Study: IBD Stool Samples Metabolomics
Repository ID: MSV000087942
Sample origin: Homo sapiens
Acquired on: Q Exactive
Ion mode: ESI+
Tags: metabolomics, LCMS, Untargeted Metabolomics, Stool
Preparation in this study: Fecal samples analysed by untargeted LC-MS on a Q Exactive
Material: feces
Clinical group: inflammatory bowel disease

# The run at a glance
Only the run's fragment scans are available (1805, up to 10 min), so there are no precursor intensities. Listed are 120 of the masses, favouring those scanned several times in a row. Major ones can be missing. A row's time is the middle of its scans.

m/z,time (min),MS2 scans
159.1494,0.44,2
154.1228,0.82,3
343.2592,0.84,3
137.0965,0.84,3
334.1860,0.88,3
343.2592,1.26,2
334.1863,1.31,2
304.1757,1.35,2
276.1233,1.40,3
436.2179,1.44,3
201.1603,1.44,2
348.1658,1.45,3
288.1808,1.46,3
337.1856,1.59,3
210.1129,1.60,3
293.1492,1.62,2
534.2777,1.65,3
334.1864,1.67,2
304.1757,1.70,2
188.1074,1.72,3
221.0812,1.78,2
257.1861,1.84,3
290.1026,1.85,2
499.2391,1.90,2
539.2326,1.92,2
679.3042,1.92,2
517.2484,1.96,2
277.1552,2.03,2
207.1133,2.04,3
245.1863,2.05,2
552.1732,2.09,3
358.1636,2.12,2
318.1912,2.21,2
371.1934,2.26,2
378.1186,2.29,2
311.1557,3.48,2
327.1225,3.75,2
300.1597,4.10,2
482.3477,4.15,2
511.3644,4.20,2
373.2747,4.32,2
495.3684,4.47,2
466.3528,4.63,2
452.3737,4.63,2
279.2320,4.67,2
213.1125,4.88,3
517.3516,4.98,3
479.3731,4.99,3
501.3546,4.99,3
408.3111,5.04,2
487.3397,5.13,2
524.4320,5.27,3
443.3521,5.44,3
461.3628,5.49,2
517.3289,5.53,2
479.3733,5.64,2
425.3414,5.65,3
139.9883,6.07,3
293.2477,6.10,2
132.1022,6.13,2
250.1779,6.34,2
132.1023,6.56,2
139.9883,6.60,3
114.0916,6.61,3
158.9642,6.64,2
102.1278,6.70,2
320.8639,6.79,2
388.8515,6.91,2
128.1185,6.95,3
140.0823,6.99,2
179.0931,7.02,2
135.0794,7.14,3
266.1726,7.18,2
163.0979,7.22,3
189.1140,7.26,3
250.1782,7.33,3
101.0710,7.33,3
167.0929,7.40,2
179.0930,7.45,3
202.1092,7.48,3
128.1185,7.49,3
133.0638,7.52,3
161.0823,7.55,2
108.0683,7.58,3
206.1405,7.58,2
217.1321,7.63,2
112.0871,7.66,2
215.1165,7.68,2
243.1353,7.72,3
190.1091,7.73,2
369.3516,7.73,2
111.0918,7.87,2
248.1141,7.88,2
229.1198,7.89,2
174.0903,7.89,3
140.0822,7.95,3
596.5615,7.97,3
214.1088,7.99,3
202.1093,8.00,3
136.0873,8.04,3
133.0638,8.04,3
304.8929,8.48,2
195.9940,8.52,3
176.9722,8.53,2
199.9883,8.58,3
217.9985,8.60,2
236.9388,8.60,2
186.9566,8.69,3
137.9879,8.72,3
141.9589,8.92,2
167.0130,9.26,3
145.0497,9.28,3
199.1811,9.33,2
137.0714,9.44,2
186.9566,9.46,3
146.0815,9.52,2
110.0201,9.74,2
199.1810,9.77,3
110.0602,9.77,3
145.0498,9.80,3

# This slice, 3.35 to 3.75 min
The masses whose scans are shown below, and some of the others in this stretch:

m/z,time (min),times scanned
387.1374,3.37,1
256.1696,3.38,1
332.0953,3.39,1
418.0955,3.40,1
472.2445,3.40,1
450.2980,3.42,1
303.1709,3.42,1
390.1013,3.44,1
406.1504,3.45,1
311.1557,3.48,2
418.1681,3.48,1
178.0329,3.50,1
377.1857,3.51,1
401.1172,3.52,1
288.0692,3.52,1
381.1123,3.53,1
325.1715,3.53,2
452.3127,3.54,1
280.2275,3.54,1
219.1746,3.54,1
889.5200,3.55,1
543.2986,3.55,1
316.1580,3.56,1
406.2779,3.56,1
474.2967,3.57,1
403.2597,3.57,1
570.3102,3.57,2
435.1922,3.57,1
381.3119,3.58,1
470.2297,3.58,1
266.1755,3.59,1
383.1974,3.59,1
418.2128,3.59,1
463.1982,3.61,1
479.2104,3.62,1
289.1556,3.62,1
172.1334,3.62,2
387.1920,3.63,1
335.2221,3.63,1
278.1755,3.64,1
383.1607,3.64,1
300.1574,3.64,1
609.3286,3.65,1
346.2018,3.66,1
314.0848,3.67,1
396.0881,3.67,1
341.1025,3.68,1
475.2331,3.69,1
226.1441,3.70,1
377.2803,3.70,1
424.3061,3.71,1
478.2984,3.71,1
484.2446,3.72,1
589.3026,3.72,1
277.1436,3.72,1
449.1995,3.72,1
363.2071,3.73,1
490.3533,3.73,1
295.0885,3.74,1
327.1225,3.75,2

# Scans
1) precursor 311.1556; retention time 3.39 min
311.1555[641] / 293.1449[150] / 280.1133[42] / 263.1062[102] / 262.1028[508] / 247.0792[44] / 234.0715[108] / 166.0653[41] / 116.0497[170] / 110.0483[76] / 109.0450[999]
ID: [M+H]+ of C19H19FN2O. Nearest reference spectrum N-desmethyl-citalopram, CNCCCC1(c2ccc(F)cc2)OCc2cc(C#N)ccc21; the fit is partial, so an isomer is as likely.
Annotated peaks:
109.0450 = C7H6F+
166.0653 = C12H8N+
234.0715 = C16H9FN+
262.1028 = C18H13FN+
293.1449 = C19H18FN2+
311.1555 = C19H20FN2O+ precursor

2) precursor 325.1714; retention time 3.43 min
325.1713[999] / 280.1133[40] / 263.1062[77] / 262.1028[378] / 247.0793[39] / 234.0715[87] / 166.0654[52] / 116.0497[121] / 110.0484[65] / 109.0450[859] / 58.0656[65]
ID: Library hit: Citalopram; C20H21FN2O; [M+H]+; CN(C)CCCC1(c2ccc(F)cc2)OCc2cc(C#N)ccc21. Class: Benzenoids > Benzene and substituted derivatives.
Annotated peaks:
58.0656 = C3H8N+ dimethyliminium
109.0450 = C7H6F+ fluorobenzyl
116.0497 = C8H6N+
166.0654 = C12H8N+
262.1028 = C18H13FN+
280.1133 = C18H15FNO+
325.1713 = C20H22FN2O+ precursor

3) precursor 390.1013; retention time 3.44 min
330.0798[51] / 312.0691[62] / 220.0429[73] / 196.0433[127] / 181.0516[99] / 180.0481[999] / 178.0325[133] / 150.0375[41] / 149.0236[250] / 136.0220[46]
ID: Ion formula probably C19H20NO6S+. Estimated probability 0.81.
Annotated peaks:
136.0220 = C7H6NS+
149.0236 = C8H5O3+
150.0375 = C8H8NS+
178.0325 = C9H8NOS+
180.0481 = C9H10NOS+
196.0433 = C9H10NO2S+
220.0429 = C11H10NO2S+
312.0691 = C17H14NO3S+
330.0798 = C17H16NO4S+

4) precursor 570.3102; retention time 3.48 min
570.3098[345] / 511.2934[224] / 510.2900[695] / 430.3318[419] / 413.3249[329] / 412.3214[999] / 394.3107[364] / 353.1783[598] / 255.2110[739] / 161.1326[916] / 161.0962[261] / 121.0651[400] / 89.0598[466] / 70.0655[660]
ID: Likely formula C29H47NO8S ([M+H]+, ion C29H48NO8S+). Estimated probability 0.92. Likely class: Steroids and steroid derivatives.
Annotated peaks:
70.0655 = C4H8N+
121.0651 = C8H9O+
161.0962 = C11H13O+
161.1326 = C12H17+
255.2110 = C19H27+
353.1783 = C19H29O4S+
394.3107 = C27H40NO+
412.3214 = C27H42NO2+
430.3318 = C27H44NO3+
510.2900 = C27H44NO6S+
570.3098 = C29H48NO8S+ precursor

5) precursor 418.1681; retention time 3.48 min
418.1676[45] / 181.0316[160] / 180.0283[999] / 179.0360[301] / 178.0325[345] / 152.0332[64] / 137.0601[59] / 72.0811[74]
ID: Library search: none. Formula: undetermined. By mass alone: 137.0601 C8H9O2+, 72.0811 C4H10N+.

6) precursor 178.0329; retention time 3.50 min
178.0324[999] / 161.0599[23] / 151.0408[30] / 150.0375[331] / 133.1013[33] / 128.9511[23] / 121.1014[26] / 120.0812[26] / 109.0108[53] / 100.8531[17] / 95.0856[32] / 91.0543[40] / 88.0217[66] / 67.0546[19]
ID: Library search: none. Formula: undetermined. Mass differences fit CO to 150.0375. By mass alone: 91.0543 C7H7+.

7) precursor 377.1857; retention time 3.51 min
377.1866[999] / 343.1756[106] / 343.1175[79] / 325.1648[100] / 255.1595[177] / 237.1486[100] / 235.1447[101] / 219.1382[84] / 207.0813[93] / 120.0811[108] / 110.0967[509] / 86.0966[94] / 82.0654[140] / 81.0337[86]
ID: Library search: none. Formula: undetermined. By mass alone: 120.0811 C8H10N+, 110.0967 C7H12N+, 86.0966 C5H12N+, 82.0654 C5H8N+, 81.0337 C5H5O+. Commonly read as 120.0811 (phenylalanine immonium), 86.0966 (leucine or isoleucine immonium), though other structures fit.

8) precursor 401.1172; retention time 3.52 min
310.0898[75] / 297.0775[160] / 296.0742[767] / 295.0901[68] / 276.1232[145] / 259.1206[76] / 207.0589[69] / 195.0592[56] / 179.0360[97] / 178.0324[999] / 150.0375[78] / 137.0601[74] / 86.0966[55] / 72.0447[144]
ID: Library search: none. Candidate ion formulas, none certain: C20H21N2O5S+, score 0.77. The first would be C20H20N2O5S as [M+H]+. Assuming C20H21N2O5S+: peaks explained: 310.0898 C18H16NO2S+, 296.0742 C17H14NO2S+, 295.0901 C17H15N2OS+, 276.1232 C15H18NO4+, 207.0589 C10H11N2OS+, 195.0592 C9H11N2OS+, 178.0324 C9H8NOS+, 150.0375 C8H8NS+, 137.0601 C8H9O2+, 86.0966 C5H12N+, 72.0447 C3H6NO+.

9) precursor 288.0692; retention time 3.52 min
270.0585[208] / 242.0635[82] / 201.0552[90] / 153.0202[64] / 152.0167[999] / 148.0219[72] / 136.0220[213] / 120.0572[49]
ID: Likely formula C15H13NO3S ([M+H]+, ion C15H14NO3S+). Estimated probability 0.98. Likely class: Benzothiazepines.
Annotated peaks:
136.0220 = C7H6NS+
148.0219 = C8H6NS+
152.0167 = C7H6NOS+
201.0552 = C12H9O3+
242.0635 = C14H12NOS+
270.0585 = C15H12NO2S+
Chance of each structure for C15H13NO3S [M+H]+:
O=C1Nc2ccccc2SC(c2ccc(O)cc2)C1O (in silico): 0.24
something else: 0.76

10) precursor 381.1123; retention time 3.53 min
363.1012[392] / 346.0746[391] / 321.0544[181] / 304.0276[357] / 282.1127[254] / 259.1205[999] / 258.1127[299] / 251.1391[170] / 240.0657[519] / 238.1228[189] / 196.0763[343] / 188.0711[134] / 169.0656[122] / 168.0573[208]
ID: Ion formula probably C17H21N2O6S+. Estimated probability 0.56.
Annotated peaks:
169.0656 = C12H9O+
188.0711 = C11H10NO2+
196.0763 = C13H10NO+
238.1228 = C16H16NO+
240.0657 = C14H10NO3+
251.1391 = C13H19N2O3+
258.1127 = C15H16NO3+
259.1205 = C15H17NO3+•
282.1127 = C17H16NO3+
304.0276 = C14H10NO5S+
321.0544 = C14H13N2O5S+
346.0746 = C17H16NO5S+
363.1012 = C17H19N2O5S+
Chance of each structure for C17H20N2O6S [M+H]+:
CC(C)(O)CNc1cc(C(=O)O)cc(S(N)(=O)=O)c1Oc1ccccc1 (in silico): 0.10
3-(3-hydroxybutylamino)-4-phenoxy-5-sulfamoylbenzoic acid, CC(O)CCNc1cc(C(=O)O)cc(S(N)(=O)=O)c1Oc1ccccc1: 0.05
something else: 0.85

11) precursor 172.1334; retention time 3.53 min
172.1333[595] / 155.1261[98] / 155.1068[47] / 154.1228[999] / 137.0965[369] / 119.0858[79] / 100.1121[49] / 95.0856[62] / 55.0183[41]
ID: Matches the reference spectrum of gabapentin. Formula C9H17NO2, ion [M+H]+, structure NCC1(CC(=O)O)CCCCC1. Class: Carboxylic acids and derivatives.
Annotated peaks:
55.0183 = C3H3O+
95.0856 = C7H11+
119.0858 = C9H11+
137.0965 = C9H13O+
154.1228 = C9H16NO+
155.1068 = C9H15O2+
172.1333 = C9H18NO2+ precursor

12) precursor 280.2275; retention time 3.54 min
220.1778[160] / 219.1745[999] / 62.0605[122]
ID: Likely formula C17H29NO2 ([M+H]+, ion C17H30NO2+). Estimated probability 0.96. Likely class: Benzene and substituted derivatives.
Annotated peaks:
62.0605 = C2H8NO+
219.1745 = C15H23O+
Chance of each structure for C17H29NO2 [M+H]+:
2,6-ditert-butyl-4-[(2-hydroxyethylamino)methyl]phenol, CC(C)(C)c1cc(CNCCO)cc(C(C)(C)C)c1O: 0.35
something else: 0.65

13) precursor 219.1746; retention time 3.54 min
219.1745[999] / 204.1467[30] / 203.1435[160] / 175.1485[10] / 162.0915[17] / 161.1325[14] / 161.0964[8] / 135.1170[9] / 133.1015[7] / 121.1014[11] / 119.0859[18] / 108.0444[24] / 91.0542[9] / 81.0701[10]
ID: Likely formula C15H22O ([M+H]+, ion C15H23O+). Estimated probability 0.90.
Annotated peaks:
81.0701 = C6H9+
91.0542 = C7H7+
119.0859 = C9H11+
121.1014 = C9H13+
133.1015 = C10H13+
135.1170 = C10H15+
161.0964 = C11H13O+
161.1325 = C12H17+
175.1485 = C13H19+
203.1435 = C14H19O+
219.1745 = C15H23O+ precursor
Chance of each structure for C15H22O [M+H]+:
3,5-Di-tert-butylbenzaldehyde, CC(C)(C)c1cc(C=O)cc(C(C)(C)C)c1: 0.31
something else: 0.69

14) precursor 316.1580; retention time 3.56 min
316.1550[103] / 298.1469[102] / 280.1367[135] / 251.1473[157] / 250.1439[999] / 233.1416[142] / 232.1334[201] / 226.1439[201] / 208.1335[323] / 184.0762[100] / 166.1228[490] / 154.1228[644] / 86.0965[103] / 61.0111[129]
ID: Likely formula C15H25NO4S ([M+H]+, ion C15H26NO4S+). Estimated probability 0.90.
Annotated peaks:
61.0111 = C2H5S+
86.0965 = C5H12N+
154.1228 = C9H16NO+
166.1228 = C10H16NO+
184.0762 = C12H10NO+
208.1335 = C12H18NO2+
226.1439 = C12H20NO3+
232.1334 = C14H18NO2+
233.1416 = C14H19NO2+•
250.1439 = C14H20NO3+
280.1367 = C15H22NO2S+
298.1469 = C15H24NO3S+
316.1550 = C15H26NO4S+ precursor

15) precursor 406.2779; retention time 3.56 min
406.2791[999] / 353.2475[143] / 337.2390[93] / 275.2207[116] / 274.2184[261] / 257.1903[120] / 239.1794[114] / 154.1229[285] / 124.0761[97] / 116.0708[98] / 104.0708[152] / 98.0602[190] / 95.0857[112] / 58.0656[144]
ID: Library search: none. Formula: undetermined. By mass alone: 154.1229 C9H16NO+, 124.0761 C7H10NO+, 116.0708 C5H10NO2+, 104.0708 C4H10NO2+, 98.0602 C5H8NO+, 95.0857 C7H11+, 58.0656 C3H8N+.

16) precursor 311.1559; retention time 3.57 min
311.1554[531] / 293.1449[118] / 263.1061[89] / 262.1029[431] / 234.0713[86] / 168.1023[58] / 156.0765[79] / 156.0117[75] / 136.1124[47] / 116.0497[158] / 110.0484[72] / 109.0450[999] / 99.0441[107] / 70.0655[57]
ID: [M+H]+ of C19H19FN2O: N-desmethyl-citalopram, CNCCCC1(c2ccc(F)cc2)OCc2cc(C#N)ccc21. Estimated probability 0.92. Likely class: Benzene and substituted derivatives.
Annotated peaks:
70.0655 = C4H8N+
109.0450 = C7H6F+ fluorobenzyl
116.0497 = C8H6N+
136.1124 = C9H14N+
234.0713 = C16H9FN+
262.1029 = C18H13FN+
293.1449 = C19H18FN2+
311.1554 = C19H20FN2O+ precursor
Chance of each structure for C19H19FN2O [M+H]+:
N-desmethyl-citalopram, CNCCCC1(c2ccc(F)cc2)OCc2cc(C#N)ccc21: 0.92
something else: 0.08

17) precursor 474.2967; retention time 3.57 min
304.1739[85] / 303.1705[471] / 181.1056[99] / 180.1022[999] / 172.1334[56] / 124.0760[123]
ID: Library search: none. Candidate ion formulas, none certain: C26H40N3O5+, score 0.39. By mass alone: 172.1334 C9H18NO2+, 124.0760 C7H10NO+.

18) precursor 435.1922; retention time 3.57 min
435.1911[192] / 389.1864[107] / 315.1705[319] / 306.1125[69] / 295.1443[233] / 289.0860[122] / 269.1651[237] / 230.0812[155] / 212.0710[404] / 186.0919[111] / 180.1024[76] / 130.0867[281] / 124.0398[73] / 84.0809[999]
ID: The ion is C25H27N2O5+. Estimated probability 0.94.
Annotated peaks:
84.0809 = C5H10N+
124.0398 = C6H6NO2+
130.0867 = C6H12NO2+
180.1024 = C10H14NO2+
186.0919 = C12H12NO+
212.0710 = C13H10NO2+
230.0812 = C13H12NO3+
269.1651 = C17H21N2O+
289.0860 = C19H13O3+
295.1443 = C18H19N2O2+
306.1125 = C19H16NO3+
315.1705 = C18H23N2O3+
389.1864 = C24H25N2O3+
435.1911 = C25H27N2O5+ precursor

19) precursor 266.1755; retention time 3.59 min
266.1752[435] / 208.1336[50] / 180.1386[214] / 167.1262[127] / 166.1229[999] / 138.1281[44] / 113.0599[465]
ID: Likely formula C15H23NO3 ([M+H]+, ion C15H24NO3+). Estimated probability 0.72.
Annotated peaks:
113.0599 = C6H9O2+
138.1281 = C9H16N+
166.1229 = C10H16NO+
180.1386 = C11H18NO+
208.1336 = C12H18NO2+
266.1752 = C15H24NO3+ precursor

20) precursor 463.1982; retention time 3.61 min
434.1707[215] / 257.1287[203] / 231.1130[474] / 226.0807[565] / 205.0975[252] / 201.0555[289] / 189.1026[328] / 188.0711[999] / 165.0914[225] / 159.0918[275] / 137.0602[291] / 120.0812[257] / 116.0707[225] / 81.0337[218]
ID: Ion formula probably C25H27N4O5+. Estimated probability 0.57.
Annotated peaks:
81.0337 = C5H5O+
116.0707 = C5H10NO2+
120.0812 = C8H10N+
137.0602 = C8H9O2+
159.0918 = C10H11N2+
165.0914 = C10H13O2+
188.0711 = C11H10NO2+
189.1026 = C11H13N2O+
201.0555 = C12H9O3+
205.0975 = C11H13N2O2+
231.1130 = C13H15N2O2+
257.1287 = C15H17N2O2+
434.1707 = C24H24N3O5+

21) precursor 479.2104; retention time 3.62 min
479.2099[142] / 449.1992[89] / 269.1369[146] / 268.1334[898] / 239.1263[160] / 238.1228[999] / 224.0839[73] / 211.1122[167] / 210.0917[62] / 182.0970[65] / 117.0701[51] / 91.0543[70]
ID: Likely formula C28H31ClN2O3 ([M+H]+, ion C28H32ClN2O3+). Estimated probability 0.99. Likely class: Benzene and substituted derivatives.
Annotated peaks:
91.0543 = C7H7+
117.0701 = C9H9+
182.0970 = C13H12N+
210.0917 = C14H12NO+
211.1122 = C15H15O+
224.0839 = C12H15ClNO+
238.1228 = C16H16NO+
268.1334 = C17H18NO2+
449.1992 = C27H30ClN2O2+
479.2099 = C28H32ClN2O3+ precursor

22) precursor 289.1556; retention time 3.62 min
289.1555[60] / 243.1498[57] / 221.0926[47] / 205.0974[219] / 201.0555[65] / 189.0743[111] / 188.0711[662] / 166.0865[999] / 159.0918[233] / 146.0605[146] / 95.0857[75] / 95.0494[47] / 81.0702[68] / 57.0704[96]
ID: Likely formula C16H20N2O3 ([M+H]+, ion C16H21N2O3+). Estimated probability 0.80.
Annotated peaks:
57.0704 = C4H9+
81.0702 = C6H9+
95.0494 = C6H7O+
95.0857 = C7H11+
146.0605 = C9H8NO+
159.0918 = C10H11N2+
166.0865 = C9H12NO2+
188.0711 = C11H10NO2+
201.0555 = C12H9O3+
205.0974 = C11H13N2O2+
221.0926 = C11H13N2O3+
243.1498 = C15H19N2O+
289.1555 = C16H21N2O3+ precursor

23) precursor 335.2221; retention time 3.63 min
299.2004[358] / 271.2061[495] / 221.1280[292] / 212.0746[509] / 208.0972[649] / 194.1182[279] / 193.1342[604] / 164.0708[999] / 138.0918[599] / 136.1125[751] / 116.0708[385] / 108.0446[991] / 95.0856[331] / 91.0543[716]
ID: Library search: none. Formula: undetermined. Mass differences fit 2 H2O to 299.2004, CH2O2 + H2O to 271.2061. By mass alone: 136.1125 C9H14N+, 116.0708 C5H10NO2+, 108.0446 C6H6NO+, 95.0856 C7H11+, 91.0543 C7H7+. Commonly read as 91.0543 (benzyl or tropylium), though other structures fit.

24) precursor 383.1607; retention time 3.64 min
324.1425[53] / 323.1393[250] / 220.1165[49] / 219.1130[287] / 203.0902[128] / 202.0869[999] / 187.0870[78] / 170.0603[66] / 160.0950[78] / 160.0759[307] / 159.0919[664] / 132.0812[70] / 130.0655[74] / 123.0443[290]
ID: Likely formula C21H22N2O5 ([M+H]+, ion C21H23N2O5+). Estimated probability 0.98. Likely class: Carboxylic acids and derivatives.
Annotated peaks:
123.0443 = C7H7O2+
130.0655 = C9H8N+
132.0812 = C9H10N+
159.0919 = C10H11N2+
160.0759 = C10H10NO+
170.0603 = C11H8NO+
187.0870 = C11H11N2O+
202.0869 = C12H12NO2+
219.1130 = C12H15N2O2+
323.1393 = C19H19N2O3+
Chance of each structure for C21H22N2O5 [M+H]+:
COC(=O)C(Cc1c[nH]c2ccccc12)NC(=O)CCc1ccc(O)c(O)c1: 0.45
something else: 0.55

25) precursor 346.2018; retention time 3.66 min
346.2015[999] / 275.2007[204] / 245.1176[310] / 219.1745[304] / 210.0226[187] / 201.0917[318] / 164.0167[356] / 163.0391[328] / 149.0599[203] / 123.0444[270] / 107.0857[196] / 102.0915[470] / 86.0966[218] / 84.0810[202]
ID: The ion is C20H28NO4+. Estimated probability 0.96.
Annotated peaks:
84.0810 = C5H10N+
86.0966 = C5H12N+
102.0915 = C5H12NO+
107.0857 = C8H11+
123.0444 = C7H7O2+
149.0599 = C9H9O2+
163.0391 = C9H7O3+
201.0917 = C13H13O2+
219.1745 = C15H23O+
245.1176 = C15H17O3+
275.2007 = C18H27O2+
346.2015 = C20H28NO4+ precursor

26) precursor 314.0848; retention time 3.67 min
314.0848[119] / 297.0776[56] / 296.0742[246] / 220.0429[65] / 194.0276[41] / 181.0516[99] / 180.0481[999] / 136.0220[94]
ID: The ion is C17H16NO3S+. Estimated probability 0.98.
Annotated peaks:
136.0220 = C7H6NS+
180.0481 = C9H10NOS+
194.0276 = C9H8NO2S+
220.0429 = C11H10NO2S+
296.0742 = C17H14NO2S+
314.0848 = C17H16NO3S+ precursor

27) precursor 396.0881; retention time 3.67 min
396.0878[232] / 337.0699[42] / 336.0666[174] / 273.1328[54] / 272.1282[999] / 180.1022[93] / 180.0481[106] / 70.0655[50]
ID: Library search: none. Candidate ion formulas, none certain: C16H23KNO6S+, score 0.11. Mass differences fit C2H4O2 to 336.0666.

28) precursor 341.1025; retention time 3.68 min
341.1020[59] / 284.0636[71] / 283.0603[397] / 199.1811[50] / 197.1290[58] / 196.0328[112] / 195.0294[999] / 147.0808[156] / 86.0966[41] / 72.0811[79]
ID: Likely formula C19H16O6 ([M+H]+, ion C19H17O6+). Estimated probability 0.95.
Annotated peaks:
147.0808 = C10H11O+
195.0294 = C9H7O5+
283.0603 = C16H11O5+
341.1020 = C19H17O6+ precursor

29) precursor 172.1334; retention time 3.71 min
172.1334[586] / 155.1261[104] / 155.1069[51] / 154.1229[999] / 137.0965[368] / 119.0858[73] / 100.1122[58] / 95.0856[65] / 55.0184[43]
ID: Level 2: gabapentin | C9H17NO2 | [M+H]+ | C1CCCCC1(CN)CC(=O)O. Belongs to Organic acids and derivatives > Carboxylic acids and derivatives.
Annotated peaks:
55.0184 = C3H3O+
95.0856 = C7H11+
119.0858 = C9H11+
137.0965 = C9H13O+
154.1229 = C9H16NO+
155.1069 = C9H15O2+
172.1334 = C9H18NO2+ precursor

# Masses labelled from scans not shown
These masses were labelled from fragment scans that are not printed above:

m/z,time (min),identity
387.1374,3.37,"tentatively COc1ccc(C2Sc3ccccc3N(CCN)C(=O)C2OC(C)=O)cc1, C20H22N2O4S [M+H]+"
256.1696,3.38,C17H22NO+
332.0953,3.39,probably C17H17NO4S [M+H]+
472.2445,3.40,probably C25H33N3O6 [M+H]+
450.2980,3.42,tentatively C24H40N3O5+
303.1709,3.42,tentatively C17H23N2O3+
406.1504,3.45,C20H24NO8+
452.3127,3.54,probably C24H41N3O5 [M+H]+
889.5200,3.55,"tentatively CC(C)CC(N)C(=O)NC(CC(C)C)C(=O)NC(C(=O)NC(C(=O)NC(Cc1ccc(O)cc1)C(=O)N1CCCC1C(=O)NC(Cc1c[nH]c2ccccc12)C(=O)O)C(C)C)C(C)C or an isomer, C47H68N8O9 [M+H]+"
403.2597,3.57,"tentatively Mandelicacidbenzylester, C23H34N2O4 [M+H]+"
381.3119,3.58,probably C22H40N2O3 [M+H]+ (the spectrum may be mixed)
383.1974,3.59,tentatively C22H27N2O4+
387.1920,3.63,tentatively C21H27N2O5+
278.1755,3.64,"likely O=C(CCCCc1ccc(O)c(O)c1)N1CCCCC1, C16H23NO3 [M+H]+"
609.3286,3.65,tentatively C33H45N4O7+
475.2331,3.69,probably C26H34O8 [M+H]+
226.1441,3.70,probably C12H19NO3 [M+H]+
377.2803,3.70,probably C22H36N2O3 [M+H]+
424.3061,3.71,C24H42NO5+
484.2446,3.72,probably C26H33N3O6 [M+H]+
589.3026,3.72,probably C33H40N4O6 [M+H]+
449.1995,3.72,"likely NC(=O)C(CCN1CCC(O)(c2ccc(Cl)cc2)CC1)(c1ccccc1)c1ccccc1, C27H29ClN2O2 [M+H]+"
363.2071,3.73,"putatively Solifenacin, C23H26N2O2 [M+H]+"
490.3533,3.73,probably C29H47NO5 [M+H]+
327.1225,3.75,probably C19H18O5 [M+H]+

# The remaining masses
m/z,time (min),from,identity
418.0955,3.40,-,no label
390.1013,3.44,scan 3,tentatively C19H20NO6S+
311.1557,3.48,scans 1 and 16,"N-desmethyl-citalopram, C19H19FN2O [M+H]+"
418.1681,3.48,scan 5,no label
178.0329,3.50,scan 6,no label
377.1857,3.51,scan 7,no label
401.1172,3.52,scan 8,no label
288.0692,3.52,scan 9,probably C15H13NO3S [M+H]+
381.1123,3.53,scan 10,tentatively C17H21N2O6S+
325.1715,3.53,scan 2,"putatively Citalopram, C20H21FN2O [M+H]+"
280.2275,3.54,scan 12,probably C17H29NO2 [M+H]+
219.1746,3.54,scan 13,probably C15H22O [M+H]+
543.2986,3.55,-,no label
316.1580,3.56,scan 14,probably C15H25NO4S [M+H]+
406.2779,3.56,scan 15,no label
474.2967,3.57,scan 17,no label
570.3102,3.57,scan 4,probably C29H47NO8S [M+H]+
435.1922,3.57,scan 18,C25H27N2O5+
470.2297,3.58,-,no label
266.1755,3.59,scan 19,probably C15H23NO3 [M+H]+
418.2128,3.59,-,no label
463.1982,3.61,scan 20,tentatively C25H27N4O5+
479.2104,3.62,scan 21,probably C28H31ClN2O3 [M+H]+
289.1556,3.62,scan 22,probably C16H20N2O3 [M+H]+
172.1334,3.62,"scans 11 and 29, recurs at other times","putatively gabapentin, C9H17NO2 [M+H]+ (perhaps background, or a peak's tail)"
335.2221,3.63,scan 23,no label
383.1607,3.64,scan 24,probably C21H22N2O5 [M+H]+
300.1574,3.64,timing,probably [M+Na]+ of the molecule that gives 278.1755 (likely O=C(CCCCc1ccc(O)c(O)c1)N1CCCCC1)
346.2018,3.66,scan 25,C20H28NO4+
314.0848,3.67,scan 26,C17H16NO3S+
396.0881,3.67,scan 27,no label
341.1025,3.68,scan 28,probably C19H16O6 [M+H]+
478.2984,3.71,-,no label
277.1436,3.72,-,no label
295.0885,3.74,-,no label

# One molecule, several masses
- At 3.64 min, 2 masses probably come from one molecule, likely O=C(CCCCc1ccc(O)c(O)c1)N1CCCCC1 (C16H23NO3): 278.1755 [M+H]+ and 300.1574 [M+Na]+.